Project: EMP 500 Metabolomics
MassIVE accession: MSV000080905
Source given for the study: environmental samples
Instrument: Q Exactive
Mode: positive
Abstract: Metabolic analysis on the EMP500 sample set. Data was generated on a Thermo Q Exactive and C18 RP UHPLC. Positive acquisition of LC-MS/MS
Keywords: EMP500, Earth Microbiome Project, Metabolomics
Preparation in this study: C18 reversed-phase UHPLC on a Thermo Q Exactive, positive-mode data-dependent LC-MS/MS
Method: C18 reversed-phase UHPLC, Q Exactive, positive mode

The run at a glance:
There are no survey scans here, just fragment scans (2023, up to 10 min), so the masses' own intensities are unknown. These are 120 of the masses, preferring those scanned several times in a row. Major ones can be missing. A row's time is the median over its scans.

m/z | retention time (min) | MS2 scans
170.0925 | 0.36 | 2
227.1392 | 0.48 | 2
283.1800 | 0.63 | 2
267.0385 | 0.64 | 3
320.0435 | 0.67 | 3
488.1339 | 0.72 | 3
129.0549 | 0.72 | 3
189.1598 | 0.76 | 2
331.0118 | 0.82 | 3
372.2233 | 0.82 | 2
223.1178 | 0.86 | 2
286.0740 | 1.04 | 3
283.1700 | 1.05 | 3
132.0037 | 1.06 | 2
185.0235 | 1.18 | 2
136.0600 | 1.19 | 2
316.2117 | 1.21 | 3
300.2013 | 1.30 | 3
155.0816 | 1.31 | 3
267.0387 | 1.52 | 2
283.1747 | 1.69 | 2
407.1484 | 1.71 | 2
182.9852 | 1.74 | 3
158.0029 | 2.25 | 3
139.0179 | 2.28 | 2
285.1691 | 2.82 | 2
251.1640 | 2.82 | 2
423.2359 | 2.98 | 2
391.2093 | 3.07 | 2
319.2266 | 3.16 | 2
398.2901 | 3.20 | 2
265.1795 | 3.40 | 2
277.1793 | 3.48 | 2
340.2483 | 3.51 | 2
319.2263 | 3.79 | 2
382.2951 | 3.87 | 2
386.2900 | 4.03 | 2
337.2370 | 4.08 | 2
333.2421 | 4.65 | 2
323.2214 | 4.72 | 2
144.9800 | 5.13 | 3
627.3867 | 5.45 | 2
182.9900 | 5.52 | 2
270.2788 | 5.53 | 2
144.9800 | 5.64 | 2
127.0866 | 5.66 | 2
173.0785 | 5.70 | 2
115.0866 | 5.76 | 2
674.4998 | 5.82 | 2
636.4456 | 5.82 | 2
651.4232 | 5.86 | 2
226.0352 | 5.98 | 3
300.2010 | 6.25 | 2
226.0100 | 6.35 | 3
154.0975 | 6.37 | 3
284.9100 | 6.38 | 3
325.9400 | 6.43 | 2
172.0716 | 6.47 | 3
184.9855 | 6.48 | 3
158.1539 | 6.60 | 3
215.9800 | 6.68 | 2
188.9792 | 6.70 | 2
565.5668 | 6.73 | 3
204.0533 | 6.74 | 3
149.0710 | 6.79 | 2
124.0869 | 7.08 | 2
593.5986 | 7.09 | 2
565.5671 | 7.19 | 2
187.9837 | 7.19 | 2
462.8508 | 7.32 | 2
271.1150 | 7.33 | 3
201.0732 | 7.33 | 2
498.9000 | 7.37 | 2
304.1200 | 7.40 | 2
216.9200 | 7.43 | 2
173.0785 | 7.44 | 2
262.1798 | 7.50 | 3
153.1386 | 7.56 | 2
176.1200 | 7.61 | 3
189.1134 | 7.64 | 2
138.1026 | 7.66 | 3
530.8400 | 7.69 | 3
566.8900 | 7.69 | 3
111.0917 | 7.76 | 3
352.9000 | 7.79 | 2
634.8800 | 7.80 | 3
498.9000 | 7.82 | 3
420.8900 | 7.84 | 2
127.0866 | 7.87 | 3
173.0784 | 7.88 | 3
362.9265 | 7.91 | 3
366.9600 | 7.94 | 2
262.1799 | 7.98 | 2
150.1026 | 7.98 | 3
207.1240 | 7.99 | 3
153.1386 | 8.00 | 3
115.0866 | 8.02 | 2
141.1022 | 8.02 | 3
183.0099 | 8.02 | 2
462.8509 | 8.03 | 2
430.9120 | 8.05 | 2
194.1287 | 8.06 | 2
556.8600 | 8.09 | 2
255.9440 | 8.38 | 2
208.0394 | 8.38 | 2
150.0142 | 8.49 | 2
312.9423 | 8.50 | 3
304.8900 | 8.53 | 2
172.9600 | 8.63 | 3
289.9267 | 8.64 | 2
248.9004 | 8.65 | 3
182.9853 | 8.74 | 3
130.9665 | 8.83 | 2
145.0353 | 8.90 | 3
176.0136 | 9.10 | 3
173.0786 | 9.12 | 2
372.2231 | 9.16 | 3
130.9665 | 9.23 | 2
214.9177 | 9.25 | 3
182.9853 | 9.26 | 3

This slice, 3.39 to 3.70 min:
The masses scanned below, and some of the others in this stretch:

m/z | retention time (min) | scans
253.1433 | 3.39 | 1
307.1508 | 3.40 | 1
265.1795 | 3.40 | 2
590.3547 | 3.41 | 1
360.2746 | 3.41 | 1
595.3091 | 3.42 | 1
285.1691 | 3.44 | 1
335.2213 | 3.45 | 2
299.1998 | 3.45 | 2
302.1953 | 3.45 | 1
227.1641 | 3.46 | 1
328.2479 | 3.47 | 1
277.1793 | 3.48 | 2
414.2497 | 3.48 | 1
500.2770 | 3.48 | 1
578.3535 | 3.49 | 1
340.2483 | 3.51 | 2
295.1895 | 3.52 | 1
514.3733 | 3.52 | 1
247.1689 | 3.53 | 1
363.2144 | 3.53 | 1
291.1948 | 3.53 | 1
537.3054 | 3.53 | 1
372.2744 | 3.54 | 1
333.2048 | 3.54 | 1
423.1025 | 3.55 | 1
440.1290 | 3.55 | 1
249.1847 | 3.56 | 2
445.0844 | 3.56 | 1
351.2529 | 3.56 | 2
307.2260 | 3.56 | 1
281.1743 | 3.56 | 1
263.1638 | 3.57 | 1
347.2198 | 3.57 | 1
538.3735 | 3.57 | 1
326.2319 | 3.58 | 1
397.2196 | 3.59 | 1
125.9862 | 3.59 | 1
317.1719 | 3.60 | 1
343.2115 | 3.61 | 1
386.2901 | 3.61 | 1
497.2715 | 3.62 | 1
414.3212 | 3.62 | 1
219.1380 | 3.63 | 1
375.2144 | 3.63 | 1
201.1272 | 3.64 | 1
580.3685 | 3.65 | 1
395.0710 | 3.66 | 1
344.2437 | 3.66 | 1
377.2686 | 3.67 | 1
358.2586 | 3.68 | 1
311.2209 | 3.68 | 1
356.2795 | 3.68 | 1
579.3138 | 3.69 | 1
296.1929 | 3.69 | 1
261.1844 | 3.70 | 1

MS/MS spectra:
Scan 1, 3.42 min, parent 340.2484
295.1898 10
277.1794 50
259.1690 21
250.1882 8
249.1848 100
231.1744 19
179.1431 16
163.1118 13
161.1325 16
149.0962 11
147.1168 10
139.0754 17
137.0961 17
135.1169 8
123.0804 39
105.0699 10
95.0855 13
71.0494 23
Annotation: Ion C19H34NO4+, likely [M+NH4]+ of C19H30O4; structure open.
Peak assignments:
- 295.1898: C17H27O4+ loss of C2H7N
- 277.1794: C17H25O3+
- 259.1690: C17H23O2+
- 249.1848: C16H25O2+ loss of C3H9NO2
- 231.1744: C16H23O+
- 179.1431: C12H19O+
- 163.1118: C11H15O+
- 161.1325: C12H17+
- 149.0962: C10H13O+
- 147.1168: C11H15+
- 139.0754: C8H11O2+
- 137.0961: C9H13O+
- 135.1169: C10H15+
- 123.0804: C8H11O+
- 105.0699: C8H9+
- 95.0855: C7H11+
- 71.0494: C4H7O+

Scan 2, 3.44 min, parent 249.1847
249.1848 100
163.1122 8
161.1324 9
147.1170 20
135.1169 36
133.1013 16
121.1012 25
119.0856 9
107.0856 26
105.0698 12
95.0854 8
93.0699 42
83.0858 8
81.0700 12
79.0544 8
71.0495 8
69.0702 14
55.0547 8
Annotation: Composition C16H25O2+; not identified further.
Peak assignments:
- 249.1848: C16H25O2+ (precursor)
- 163.1122: C11H15O+ loss of C5H10O
- 161.1324: C12H17+ loss of C4H8O2
- 147.1170: C11H15+
- 135.1169: C10H15+
- 133.1013: C10H13+
- 121.1012: C9H13+
- 119.0856: C9H11+
- 107.0856: C8H11+
- 105.0698: C8H9+
- 95.0854: C7H11+
- 93.0699: C7H9+
- 83.0858: C6H11+
- 81.0700: C6H9+
- 79.0544: C6H7+
- 71.0495: C4H7O+
- 69.0702: C5H9+
- 55.0547: C4H7+

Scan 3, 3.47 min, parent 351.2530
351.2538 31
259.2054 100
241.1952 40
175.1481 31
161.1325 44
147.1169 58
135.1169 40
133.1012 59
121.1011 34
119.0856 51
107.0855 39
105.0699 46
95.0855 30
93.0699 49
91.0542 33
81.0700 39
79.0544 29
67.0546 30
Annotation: Composition C21H35O4+; not identified further.
Peak assignments:
- 351.2538: C21H35O4+ (precursor)
- 259.2054: C18H27O+ loss of C3H8O3
- 241.1952: C18H25+
- 175.1481: C13H19+
- 161.1325: C12H17+
- 147.1169: C11H15+
- 135.1169: C10H15+
- 133.1012: C10H13+
- 121.1011: C9H13+
- 119.0856: C9H11+
- 107.0855: C8H11+
- 105.0699: C8H9+
- 95.0855: C7H11+
- 93.0699: C7H9+
- 91.0542: C7H7+
- 81.0700: C6H9+
- 79.0544: C6H7+
- 67.0546: C5H7+

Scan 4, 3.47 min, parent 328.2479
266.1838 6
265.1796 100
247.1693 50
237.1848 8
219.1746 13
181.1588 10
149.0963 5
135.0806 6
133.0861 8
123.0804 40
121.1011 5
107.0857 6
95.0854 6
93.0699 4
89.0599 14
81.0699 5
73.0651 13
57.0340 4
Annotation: Ion C18H34NO4+, likely [M+NH4]+ of C18H30O4; structure open.
Peak assignments:
- 265.1796: C16H25O3+
- 247.1693: C16H23O2+
- 237.1848: C15H25O2+ loss of C3H9NO2
- 219.1746: C15H23O+
- 181.1588: C12H21O+
- 149.0963: C10H13O+
- 135.0806: C9H11O+
- 123.0804: C8H11O+
- 121.1011: C9H13+
- 107.0857: C8H11+
- 95.0854: C7H11+
- 93.0699: C7H9+
- 81.0699: C6H9+
- 73.0651: C4H9O+

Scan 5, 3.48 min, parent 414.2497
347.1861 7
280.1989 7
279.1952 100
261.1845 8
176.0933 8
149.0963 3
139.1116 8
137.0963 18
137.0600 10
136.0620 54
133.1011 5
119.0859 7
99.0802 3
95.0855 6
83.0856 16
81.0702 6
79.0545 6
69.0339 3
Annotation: Ion C21H36NO7+, likely [M+NH4]+ of C21H32O7; structure open. This scan alone may not settle the call.
Peak assignments:
- 347.1861: C20H27O5+
- 279.1952: C17H27O3+
- 261.1845: C17H25O2+
- 139.1116: C9H15O+
- 137.0963: C9H13O+
- 137.0600: C8H9O2+
- 133.1011: C10H13+
- 119.0859: C9H11+
- 95.0855: C7H11+
- 83.0856: C6H11+
- 81.0702: C6H9+
- 79.0545: C6H7+

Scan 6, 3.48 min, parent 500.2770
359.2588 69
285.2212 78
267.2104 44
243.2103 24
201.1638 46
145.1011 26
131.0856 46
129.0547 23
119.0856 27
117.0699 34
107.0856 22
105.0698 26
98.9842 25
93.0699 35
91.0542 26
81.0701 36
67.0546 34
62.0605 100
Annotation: Level 3: LPE 20:5 | C25H42NO7P | [M+H]+.
Peak assignments:
- 359.2588: C23H35O3+
- 285.2212: C20H29O+
- 267.2104: C20H27+
- 243.2103: C18H27+
- 201.1638: C15H21+
- 145.1011: C11H13+
- 131.0856: C10H11+
- 129.0547: C6H9O3+
- 119.0856: C9H11+
- 117.0699: C9H9+
- 107.0856: C8H11+
- 105.0698: C8H9+
- 98.9842: H4O4P+
- 93.0699: C7H9+
- 91.0542: C7H7+
- 81.0701: C6H9+
- 67.0546: C5H7+
- 62.0605: C2H8NO+

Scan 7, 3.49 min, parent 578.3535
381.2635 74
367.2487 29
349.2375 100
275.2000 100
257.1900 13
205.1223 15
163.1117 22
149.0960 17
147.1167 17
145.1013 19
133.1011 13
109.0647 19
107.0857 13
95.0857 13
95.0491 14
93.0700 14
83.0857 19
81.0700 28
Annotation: Ion C28H52NO11+, likely [M+NH4]+ of C28H48O11; structure open.
Peak assignments:
- 381.2635: C22H37O5+
- 367.2487: C21H35O5+
- 275.2000: C18H27O2+
- 257.1900: C18H25O+
- 205.1223: C13H17O2+
- 163.1117: C11H15O+
- 149.0960: C10H13O+
- 147.1167: C11H15+
- 145.1013: C11H13+
- 133.1011: C10H13+
- 109.0647: C7H9O+
- 107.0857: C8H11+
- 95.0857: C7H11+
- 95.0491: C6H7O+
- 93.0700: C7H9+
- 83.0857: C6H11+
- 81.0700: C6H9+

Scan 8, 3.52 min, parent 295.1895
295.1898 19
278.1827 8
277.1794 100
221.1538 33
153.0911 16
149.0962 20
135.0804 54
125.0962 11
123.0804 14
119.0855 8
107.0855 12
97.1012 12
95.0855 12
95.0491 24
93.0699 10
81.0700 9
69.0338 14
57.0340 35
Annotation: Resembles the [M+H-2H2O]+ spectrum of FA 18:2;O3 (m/z 293.2111); the precursor differs by +O -CH2. Ion formula C17H27O4+. Treat the relationship as a lead only.
Peak assignments:
- 295.1898: C17H27O4+ (precursor)
- 277.1794: C17H25O3+ loss of H2O
- 153.0911: C9H13O2+
- 149.0962: C10H13O+
- 135.0804: C9H11O+
- 125.0962: C8H13O+
- 123.0804: C8H11O+
- 119.0855: C9H11+
- 107.0855: C8H11+
- 97.1012: C7H13+
- 95.0855: C7H11+
- 95.0491: C6H7O+
- 93.0699: C7H9+
- 81.0700: C6H9+
- 69.0338: C4H5O+
- 57.0340: C3H5O+

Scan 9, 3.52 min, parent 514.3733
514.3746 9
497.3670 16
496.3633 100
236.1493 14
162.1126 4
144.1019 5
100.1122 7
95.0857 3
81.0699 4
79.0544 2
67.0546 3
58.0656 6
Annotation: Ion C28H52NO7+, likely [M+H]+ of C28H51NO7; structure open.
Peak assignments:
- 514.3746: C28H52NO7+ (precursor)
- 496.3633: C28H50NO6+ loss of H2O
- 236.1493: C10H22NO5+
- 162.1126: C7H16NO3+
- 144.1019: C7H14NO2+
- 100.1122: C6H14N+
- 58.0656: C3H8N+

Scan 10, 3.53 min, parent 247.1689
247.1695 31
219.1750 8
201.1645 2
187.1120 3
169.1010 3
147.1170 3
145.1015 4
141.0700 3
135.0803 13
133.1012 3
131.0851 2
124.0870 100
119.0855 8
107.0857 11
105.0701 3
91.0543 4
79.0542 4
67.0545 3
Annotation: Composition C16H23O2+; not identified further.

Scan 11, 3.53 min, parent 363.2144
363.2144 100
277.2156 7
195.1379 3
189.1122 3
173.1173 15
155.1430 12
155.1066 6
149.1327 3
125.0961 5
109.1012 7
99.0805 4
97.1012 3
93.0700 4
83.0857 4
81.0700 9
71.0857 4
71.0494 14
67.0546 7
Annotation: Tentative composition C19H32NaO5+.
Peak assignments:
- 363.2144: C19H32NaO5+ (precursor)
- 195.1379: C12H19O2+
- 189.1122: C9H17O4+
- 173.1173: C9H17O3+
- 155.1430: C10H19O+
- 155.1066: C9H15O2+
- 149.1327: C11H17+
- 125.0961: C8H13O+
- 109.1012: C8H13+
- 99.0805: C6H11O+
- 97.1012: C7H13+
- 93.0700: C7H9+
- 83.0857: C6H11+
- 81.0700: C6H9+
- 71.0857: C5H11+
- 71.0494: C4H7O+
- 67.0546: C5H7+

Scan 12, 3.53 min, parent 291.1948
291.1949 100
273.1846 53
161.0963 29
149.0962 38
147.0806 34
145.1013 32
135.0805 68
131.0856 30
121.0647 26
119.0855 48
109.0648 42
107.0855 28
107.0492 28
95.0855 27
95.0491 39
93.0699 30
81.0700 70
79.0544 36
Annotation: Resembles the [M+H-H2O]+ spectrum of FA 18:3;O2 (m/z 293.2111); the precursor differs by -H2. That gives C18H27O3+. The formula is firmer than the structure.
Peak assignments:
- 291.1949: C18H27O3+ (precursor)
- 273.1846: C18H25O2+ loss of H2O
- 161.0963: C11H13O+
- 149.0962: C10H13O+
- 147.0806: C10H11O+
- 145.1013: C11H13+
- 135.0805: C9H11O+
- 131.0856: C10H11+
- 121.0647: C8H9O+
- 119.0855: C9H11+
- 109.0648: C7H9O+
- 107.0855: C8H11+
- 107.0492: C7H7O+
- 95.0855: C7H11+
- 95.0491: C6H7O+
- 93.0699: C7H9+
- 81.0700: C6H9+
- 79.0544: C6H7+

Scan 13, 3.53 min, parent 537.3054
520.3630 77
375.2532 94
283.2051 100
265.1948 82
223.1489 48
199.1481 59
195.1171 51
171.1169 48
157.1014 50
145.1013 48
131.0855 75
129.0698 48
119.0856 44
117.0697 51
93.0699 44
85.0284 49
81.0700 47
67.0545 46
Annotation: Composition C29H45O9+; not identified further.
Peak assignments:
- 375.2532: C23H35O4+
- 283.2051: C20H27O+
- 265.1948: C20H25+
- 223.1489: C17H19+
- 199.1481: C15H19+
- 195.1171: C15H15+
- 171.1169: C13H15+
- 157.1014: C12H13+
- 145.1013: C11H13+
- 131.0855: C10H11+
- 129.0698: C10H9+
- 119.0856: C9H11+
- 117.0697: C9H9+
- 93.0699: C7H9+
- 85.0284: C4H5O2+
- 81.0700: C6H9+
- 67.0545: C5H7+

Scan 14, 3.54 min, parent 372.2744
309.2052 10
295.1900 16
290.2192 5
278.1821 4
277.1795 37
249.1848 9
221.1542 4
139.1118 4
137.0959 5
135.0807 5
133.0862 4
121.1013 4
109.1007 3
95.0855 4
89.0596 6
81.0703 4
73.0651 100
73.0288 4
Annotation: Ion C20H38NO5+, likely [M+NH4]+ of C20H34O5; structure open.
Peak assignments:
- 309.2052: C18H29O4+
- 295.1900: C17H27O4+
- 277.1795: C17H25O3+
- 137.0959: C9H13O+
- 135.0807: C9H11O+
- 121.1013: C9H13+
- 95.0855: C7H11+
- 73.0651: C4H9O+

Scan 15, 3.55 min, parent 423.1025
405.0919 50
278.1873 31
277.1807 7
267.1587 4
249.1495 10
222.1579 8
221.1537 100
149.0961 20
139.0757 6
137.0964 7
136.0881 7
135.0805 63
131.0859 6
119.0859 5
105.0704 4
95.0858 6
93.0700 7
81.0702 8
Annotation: Precursor loses H2O to 405.0919. Fragments with one fitting formula: 131.0859 C10H11+, 119.0859 C9H11+, 95.0858 C7H11+, 93.0700 C7H9+, 81.0702 C6H9+. No formula scored well. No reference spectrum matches.

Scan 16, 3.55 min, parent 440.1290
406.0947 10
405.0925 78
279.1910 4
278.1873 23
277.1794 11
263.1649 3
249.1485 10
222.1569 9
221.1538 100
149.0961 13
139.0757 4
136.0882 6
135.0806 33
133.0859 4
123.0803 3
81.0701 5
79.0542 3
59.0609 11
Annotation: Precursor loses H2O + NH3 to 405.0925. Fragments with one fitting formula: 59.0609 C2H7N2+. No formula scored well. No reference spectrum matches.

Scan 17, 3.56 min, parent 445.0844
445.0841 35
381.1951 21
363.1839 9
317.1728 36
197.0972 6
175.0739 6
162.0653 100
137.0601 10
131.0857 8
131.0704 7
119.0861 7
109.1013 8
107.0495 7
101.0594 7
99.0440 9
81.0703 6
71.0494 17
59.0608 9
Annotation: Fragments with one fitting formula: 131.0857 C10H11+, 119.0861 C9H11+, 109.1013 C8H13+, 81.0703 C6H9+, 59.0608 C2H7N2+. No formula scored well. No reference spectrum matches.

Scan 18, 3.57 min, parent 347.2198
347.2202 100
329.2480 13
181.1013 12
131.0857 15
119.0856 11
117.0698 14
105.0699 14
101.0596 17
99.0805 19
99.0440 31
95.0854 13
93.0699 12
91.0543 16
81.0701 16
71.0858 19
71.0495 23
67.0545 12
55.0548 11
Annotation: Tentative composition C21H31O4+.
Peak assignments:
- 347.2202: C21H31O4+ (precursor)
- 181.1013: C14H13+
- 131.0857: C10H11+
- 119.0856: C9H11+
- 117.0698: C9H9+
- 105.0699: C8H9+
- 101.0596: C5H9O2+
- 99.0805: C6H11O+
- 99.0440: C5H7O2+
- 95.0854: C7H11+
- 93.0699: C7H9+
- 91.0543: C7H7+
- 81.0701: C6H9+
- 71.0858: C5H11+
- 71.0495: C4H7O+
- 67.0545: C5H7+
- 55.0548: C4H7+

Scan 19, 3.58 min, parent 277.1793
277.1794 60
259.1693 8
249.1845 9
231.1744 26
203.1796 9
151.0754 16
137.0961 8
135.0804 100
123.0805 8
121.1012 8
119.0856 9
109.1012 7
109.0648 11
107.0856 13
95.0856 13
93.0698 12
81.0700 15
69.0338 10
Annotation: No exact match. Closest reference: FA 18:4;O ([M+H-H2O]+ 275.2006), shifted by +1.9793 (+O -CH2). That gives C17H25O3+. The formula is firmer than the structure.
Peak assignments:
- 277.1794: C17H25O3+ (precursor)
- 259.1693: C17H23O2+ loss of H2O
- 231.1744: C16H23O+ loss of CH2O2
- 151.0754: C9H11O2+
- 137.0961: C9H13O+
- 135.0804: C9H11O+
- 123.0805: C8H11O+
- 121.1012: C9H13+
- 119.0856: C9H11+
- 109.1012: C8H13+
- 109.0648: C7H9O+
- 107.0856: C8H11+
- 95.0856: C7H11+
- 93.0698: C7H9+
- 81.0700: C6H9+
- 69.0338: C4H5O+

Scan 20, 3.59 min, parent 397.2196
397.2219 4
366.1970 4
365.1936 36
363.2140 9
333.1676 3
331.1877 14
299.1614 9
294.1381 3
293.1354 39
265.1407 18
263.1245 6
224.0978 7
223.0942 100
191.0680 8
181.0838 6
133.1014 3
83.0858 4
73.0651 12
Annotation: Ion C19H34NaO7+, likely [M+Na]+ of C19H34O7; structure open.
Peak assignments:
- 397.2219: C19H34NaO7+ (precursor)
- 365.1936: C18H30NaO6+ loss of CH4O
- 293.1354: C14H22NaO5+
- 265.1407: C13H22NaO4+
- 263.1245: C13H20NaO4+
- 223.0942: C10H16NaO4+
- 191.0680: C9H12NaO3+
- 181.0838: C8H14NaO3+
- 73.0651: C4H9O+

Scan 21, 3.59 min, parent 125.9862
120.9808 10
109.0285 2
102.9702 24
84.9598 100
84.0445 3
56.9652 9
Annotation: Reads as calcium adduct ion (CaC3H4NO2+).

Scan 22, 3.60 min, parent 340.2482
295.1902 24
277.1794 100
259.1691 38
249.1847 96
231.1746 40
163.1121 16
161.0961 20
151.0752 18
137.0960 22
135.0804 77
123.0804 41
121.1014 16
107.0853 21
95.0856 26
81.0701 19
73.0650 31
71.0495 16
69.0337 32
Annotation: Ion C19H34NO4+, likely [M+NH4]+ of C19H30O4; structure open.
Peak assignments:
- 295.1902: C17H27O4+ loss of C2H7N
- 277.1794: C17H25O3+
- 259.1691: C17H23O2+
- 249.1847: C16H25O2+ loss of C3H9NO2
- 231.1746: C16H23O+
- 163.1121: C11H15O+
- 161.0961: C11H13O+
- 151.0752: C9H11O2+
- 137.0960: C9H13O+
- 135.0804: C9H11O+
- 123.0804: C8H11O+
- 121.1014: C9H13+
- 107.0853: C8H11+
- 95.0856: C7H11+
- 81.0701: C6H9+
- 73.0650: C4H9O+
- 71.0495: C4H7O+
- 69.0337: C4H5O+

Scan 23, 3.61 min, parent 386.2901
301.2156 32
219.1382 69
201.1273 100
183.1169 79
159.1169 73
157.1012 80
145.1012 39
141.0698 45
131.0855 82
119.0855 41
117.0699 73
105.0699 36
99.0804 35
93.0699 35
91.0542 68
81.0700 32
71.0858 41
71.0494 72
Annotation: Tentative composition C21H40NO5+. This scan alone may not settle the call.
Peak assignments:
- 301.2156: C20H29O2+
- 201.1273: C14H17O+
- 183.1169: C14H15+
- 159.1169: C12H15+
- 157.1012: C12H13+
- 145.1012: C11H13+
- 141.0698: C11H9+
- 131.0855: C10H11+
- 119.0855: C9H11+
- 117.0699: C9H9+
- 105.0699: C8H9+
- 99.0804: C6H11O+
- 93.0699: C7H9+
- 91.0542: C7H7+
- 81.0700: C6H9+
- 71.0858: C5H11+
- 71.0494: C4H7O+

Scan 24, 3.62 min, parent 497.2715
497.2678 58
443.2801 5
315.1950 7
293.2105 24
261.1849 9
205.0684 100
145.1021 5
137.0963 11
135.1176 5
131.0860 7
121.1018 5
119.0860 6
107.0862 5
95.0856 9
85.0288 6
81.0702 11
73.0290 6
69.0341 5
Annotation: Fragments with one fitting formula: 145.1021 C11H13+, 135.1176 C10H15+, 131.0860 C10H11+, 121.1018 C9H13+, 119.0860 C9H11+, 107.0862 C8H11+, 95.0856 C7H11+, 85.0288 C4H5O2+, 81.0702 C6H9+, 73.0290 C3H5O2+, 69.0341 C4H5O+. Candidate ion formulas, none certain: C30H41O4S+ 0.14. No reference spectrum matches.

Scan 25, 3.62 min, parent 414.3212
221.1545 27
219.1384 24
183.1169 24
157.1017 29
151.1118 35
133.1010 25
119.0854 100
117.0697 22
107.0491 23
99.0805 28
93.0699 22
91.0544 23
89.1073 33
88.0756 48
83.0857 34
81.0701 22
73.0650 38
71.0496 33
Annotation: Tentative composition C23H44NO5+.
Candidates for C23H40O5 [M+NH4]+, with the chance of each:
- Pimilprost, CCCCC(C)CC(O)C=CC1C(O)CC2CC(CCOCC(=O)OC)CC21 25%
- Pgf2alpha isopropyl ester, CCCCCC(O)C=CC1C(O)CC(O)C1CC=CCCCC(=O)OC(C)C 6%
- CCCCCC(=O)CCC1C(O)CC(O)C1CC=CCCCC(=O)OC(C)C 4%
- none of these 65%
Peak assignments:
- 221.1545: C14H21O2+
- 219.1384: C14H19O2+
- 183.1169: C14H15+
- 157.1017: C12H13+
- 151.1118: C10H15O+
- 133.1010: C10H13+
- 119.0854: C9H11+
- 117.0697: C9H9+
- 107.0491: C7H7O+
- 99.0805: C6H11O+
- 93.0699: C7H9+
- 91.0544: C7H7+
- 88.0756: C4H10NO+
- 83.0857: C6H11+
- 81.0701: C6H9+
- 73.0650: C4H9O+
- 71.0496: C4H7O+

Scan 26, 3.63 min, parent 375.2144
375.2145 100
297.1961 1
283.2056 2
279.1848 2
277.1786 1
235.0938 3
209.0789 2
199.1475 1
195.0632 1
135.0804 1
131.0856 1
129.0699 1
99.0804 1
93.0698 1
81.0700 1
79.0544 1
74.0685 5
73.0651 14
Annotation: Tentative composition C20H32NaO5+.
Candidates for C20H32O5 [M+Na]+, with the chance of each:
- Thromboxane A2, CCCCCC(O)C=CC1OC2CC(O2)C1CC=CCCCC(=O)O 25%
- PGI2, CCCCCC(O)C=CC1C(O)CC2OC(=CCCCC(=O)O)CC21 7%
- CCCCCC(O)C=CC1C(O)CC2OCC(=CCCCC(=O)O)C21 4%
- none of these 64%
Peak assignments:
- 375.2145: C20H32NaO5+ (precursor)
- 283.2056: C20H27O+
- 235.0938: C11H16NaO4+
- 209.0789: C9H14NaO4+
- 199.1475: C15H19+
- 195.0632: C8H12NaO4+
- 135.0804: C9H11O+
- 131.0856: C10H11+
- 129.0699: C10H9+
- 99.0804: C6H11O+
- 93.0698: C7H9+
- 81.0700: C6H9+
- 79.0544: C6H7+
- 73.0651: C4H9O+

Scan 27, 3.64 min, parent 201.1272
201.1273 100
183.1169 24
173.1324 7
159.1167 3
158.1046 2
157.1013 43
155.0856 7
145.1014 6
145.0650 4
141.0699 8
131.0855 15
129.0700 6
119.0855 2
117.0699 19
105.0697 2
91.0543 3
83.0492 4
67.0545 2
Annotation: Composition C14H17O+; not identified further.
Peak assignments:
- 201.1273: C14H17O+ (precursor)
- 183.1169: C14H15+ loss of H2O
- 173.1324: C13H17+ loss of CO
- 159.1167: C12H15+ loss of C2H2O
- 157.1013: C12H13+ loss of C2H4O
- 155.0856: C12H11+ loss of C2H6O
- 145.1014: C11H13+ loss of C3H4O
- 145.0650: C10H9O+ loss of C4H8
- 141.0699: C11H9+ loss of C3H8O
- 131.0855: C10H11+ loss of C4H6O
- 129.0700: C10H9+ loss of C4H8O
- 119.0855: C9H11+ loss of C5H6O
- 117.0699: C9H9+ loss of C5H8O
- 105.0697: C8H9+ loss of C6H8O
- 91.0543: C7H7+
- 83.0492: C5H7O+
- 67.0545: C5H7+

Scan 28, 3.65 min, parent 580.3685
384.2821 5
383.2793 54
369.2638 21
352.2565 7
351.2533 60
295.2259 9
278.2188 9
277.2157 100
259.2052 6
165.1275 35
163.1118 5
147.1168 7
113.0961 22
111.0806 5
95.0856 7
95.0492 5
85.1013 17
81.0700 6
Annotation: Fragments with one fitting formula: 147.1168 C11H15+, 95.0856 C7H11+, 85.1013 C6H13+, 81.0700 C6H9+. No formula scored well. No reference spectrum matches.

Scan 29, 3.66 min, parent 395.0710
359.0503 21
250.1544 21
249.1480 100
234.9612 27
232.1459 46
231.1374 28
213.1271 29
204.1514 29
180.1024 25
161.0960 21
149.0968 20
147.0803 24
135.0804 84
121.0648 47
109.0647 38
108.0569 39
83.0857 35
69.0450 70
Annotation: Precursor loses 2 H2O to 359.0503. Fragments with one fitting formula: 149.0968 C10H13O+, 83.0857 C6H11+, 69.0450 C3H5N2+. Candidate ion formulas, none certain: C16H20BrN4O3+ 0.13. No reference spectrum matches.

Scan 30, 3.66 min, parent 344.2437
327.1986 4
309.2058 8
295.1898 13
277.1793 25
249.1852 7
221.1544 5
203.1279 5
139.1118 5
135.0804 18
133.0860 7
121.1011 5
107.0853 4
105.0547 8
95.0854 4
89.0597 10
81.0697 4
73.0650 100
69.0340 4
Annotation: Tentative composition C18H34NO5+.
Peak assignments:
- 309.2058: C18H29O4+ loss of H2O + NH3
- 295.1898: C17H27O4+
- 277.1793: C17H25O3+
- 249.1852: C16H25O2+
- 203.1279: C10H19O4+
- 139.1118: C9H15O+
- 135.0804: C9H11O+
- 121.1011: C9H13+
- 107.0853: C8H11+
- 105.0547: C4H9O3+
- 73.0650: C4H9O+

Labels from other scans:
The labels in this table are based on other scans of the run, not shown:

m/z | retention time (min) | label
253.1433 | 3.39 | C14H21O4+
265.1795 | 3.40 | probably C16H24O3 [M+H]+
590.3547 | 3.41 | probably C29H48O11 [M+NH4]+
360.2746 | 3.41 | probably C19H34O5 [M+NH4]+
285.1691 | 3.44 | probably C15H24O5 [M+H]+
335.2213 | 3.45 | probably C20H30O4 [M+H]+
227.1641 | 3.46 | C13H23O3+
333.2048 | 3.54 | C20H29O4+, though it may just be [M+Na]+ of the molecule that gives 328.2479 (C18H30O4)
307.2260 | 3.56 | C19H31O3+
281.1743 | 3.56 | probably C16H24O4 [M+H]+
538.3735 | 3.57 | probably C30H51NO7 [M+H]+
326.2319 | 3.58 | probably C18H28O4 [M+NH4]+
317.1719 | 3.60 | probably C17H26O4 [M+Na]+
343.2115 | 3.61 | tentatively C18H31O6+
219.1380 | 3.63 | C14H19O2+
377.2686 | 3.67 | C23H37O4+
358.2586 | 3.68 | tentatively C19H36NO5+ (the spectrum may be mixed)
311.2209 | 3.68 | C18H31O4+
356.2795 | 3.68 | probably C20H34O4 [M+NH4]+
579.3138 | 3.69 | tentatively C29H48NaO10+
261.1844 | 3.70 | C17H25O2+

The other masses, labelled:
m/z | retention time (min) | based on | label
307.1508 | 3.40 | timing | probably [M+Na]+ of the molecule that gives 285.1691 (C15H24O5)
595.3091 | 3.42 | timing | probably [M+Na]+ of the molecule that gives 590.3547 (C29H48O11)
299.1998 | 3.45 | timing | probably [M+H-2H2O]+ of the molecule that gives 335.2213 (C20H30O4)
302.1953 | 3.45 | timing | probably [M+NH4]+ of the molecule that gives 285.1691 (C15H24O5)
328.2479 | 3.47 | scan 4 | probably C18H30O4 [M+NH4]+
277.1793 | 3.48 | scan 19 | C17H25O3+
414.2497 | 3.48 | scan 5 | probably C21H32O7 [M+NH4]+
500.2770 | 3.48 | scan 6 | LPE 20:5, C25H42NO7P [M+H]+
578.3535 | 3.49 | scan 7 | probably C28H48O11 [M+NH4]+
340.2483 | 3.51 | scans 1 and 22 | probably C19H30O4 [M+NH4]+
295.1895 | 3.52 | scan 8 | C17H27O4+
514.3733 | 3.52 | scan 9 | probably C28H51NO7 [M+H]+
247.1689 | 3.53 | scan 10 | probably C16H23O2+
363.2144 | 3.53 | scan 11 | tentatively C19H32NaO5+
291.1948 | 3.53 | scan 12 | C18H27O3+
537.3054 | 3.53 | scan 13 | C29H45O9+
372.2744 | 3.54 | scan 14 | probably C20H34O5 [M+NH4]+
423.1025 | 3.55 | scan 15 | unlabelled
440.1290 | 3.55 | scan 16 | unlabelled
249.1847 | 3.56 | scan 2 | C16H25O2+
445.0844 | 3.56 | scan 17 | unlabelled
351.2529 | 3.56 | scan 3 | C21H35O4+
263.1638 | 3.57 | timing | probably [M+H-H2O]+ of the molecule that gives 281.1743 (C16H24O4)
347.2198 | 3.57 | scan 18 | tentatively C21H31O4+
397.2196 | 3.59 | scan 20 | probably C19H34O7 [M+Na]+
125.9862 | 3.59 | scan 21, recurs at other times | probably a calcium adduct ion (perhaps background, or a peak's tail)
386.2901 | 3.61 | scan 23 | tentatively C21H40NO5+
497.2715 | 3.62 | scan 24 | unlabelled
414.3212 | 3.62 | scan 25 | tentatively C23H44NO5+
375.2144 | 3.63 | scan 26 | tentatively C20H32NaO5+
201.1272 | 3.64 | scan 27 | C14H17O+
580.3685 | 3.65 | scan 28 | unlabelled
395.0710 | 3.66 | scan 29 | unlabelled
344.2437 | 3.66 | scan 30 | tentatively C18H34NO5+
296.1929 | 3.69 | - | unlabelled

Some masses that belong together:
- At 3.41 min, 2 masses probably come from one molecule, C29H48O11: 590.3547 [M+NH4]+ and 595.3091 [M+Na]+.
- At 3.44 min, 3 masses probably come from one molecule, C15H24O5: 285.1691 [M+H]+, 307.1508 [M+Na]+ and 302.1953 [M+NH4]+.
- At 3.45 min, 2 masses probably come from one molecule, C20H30O4: 335.2213 [M+H]+ and 299.1998 [M+H-2H2O]+.
- At 3.56 min, 2 masses probably come from one molecule, C16H24O4: 281.1743 [M+H]+ and 263.1638 [M+H-H2O]+.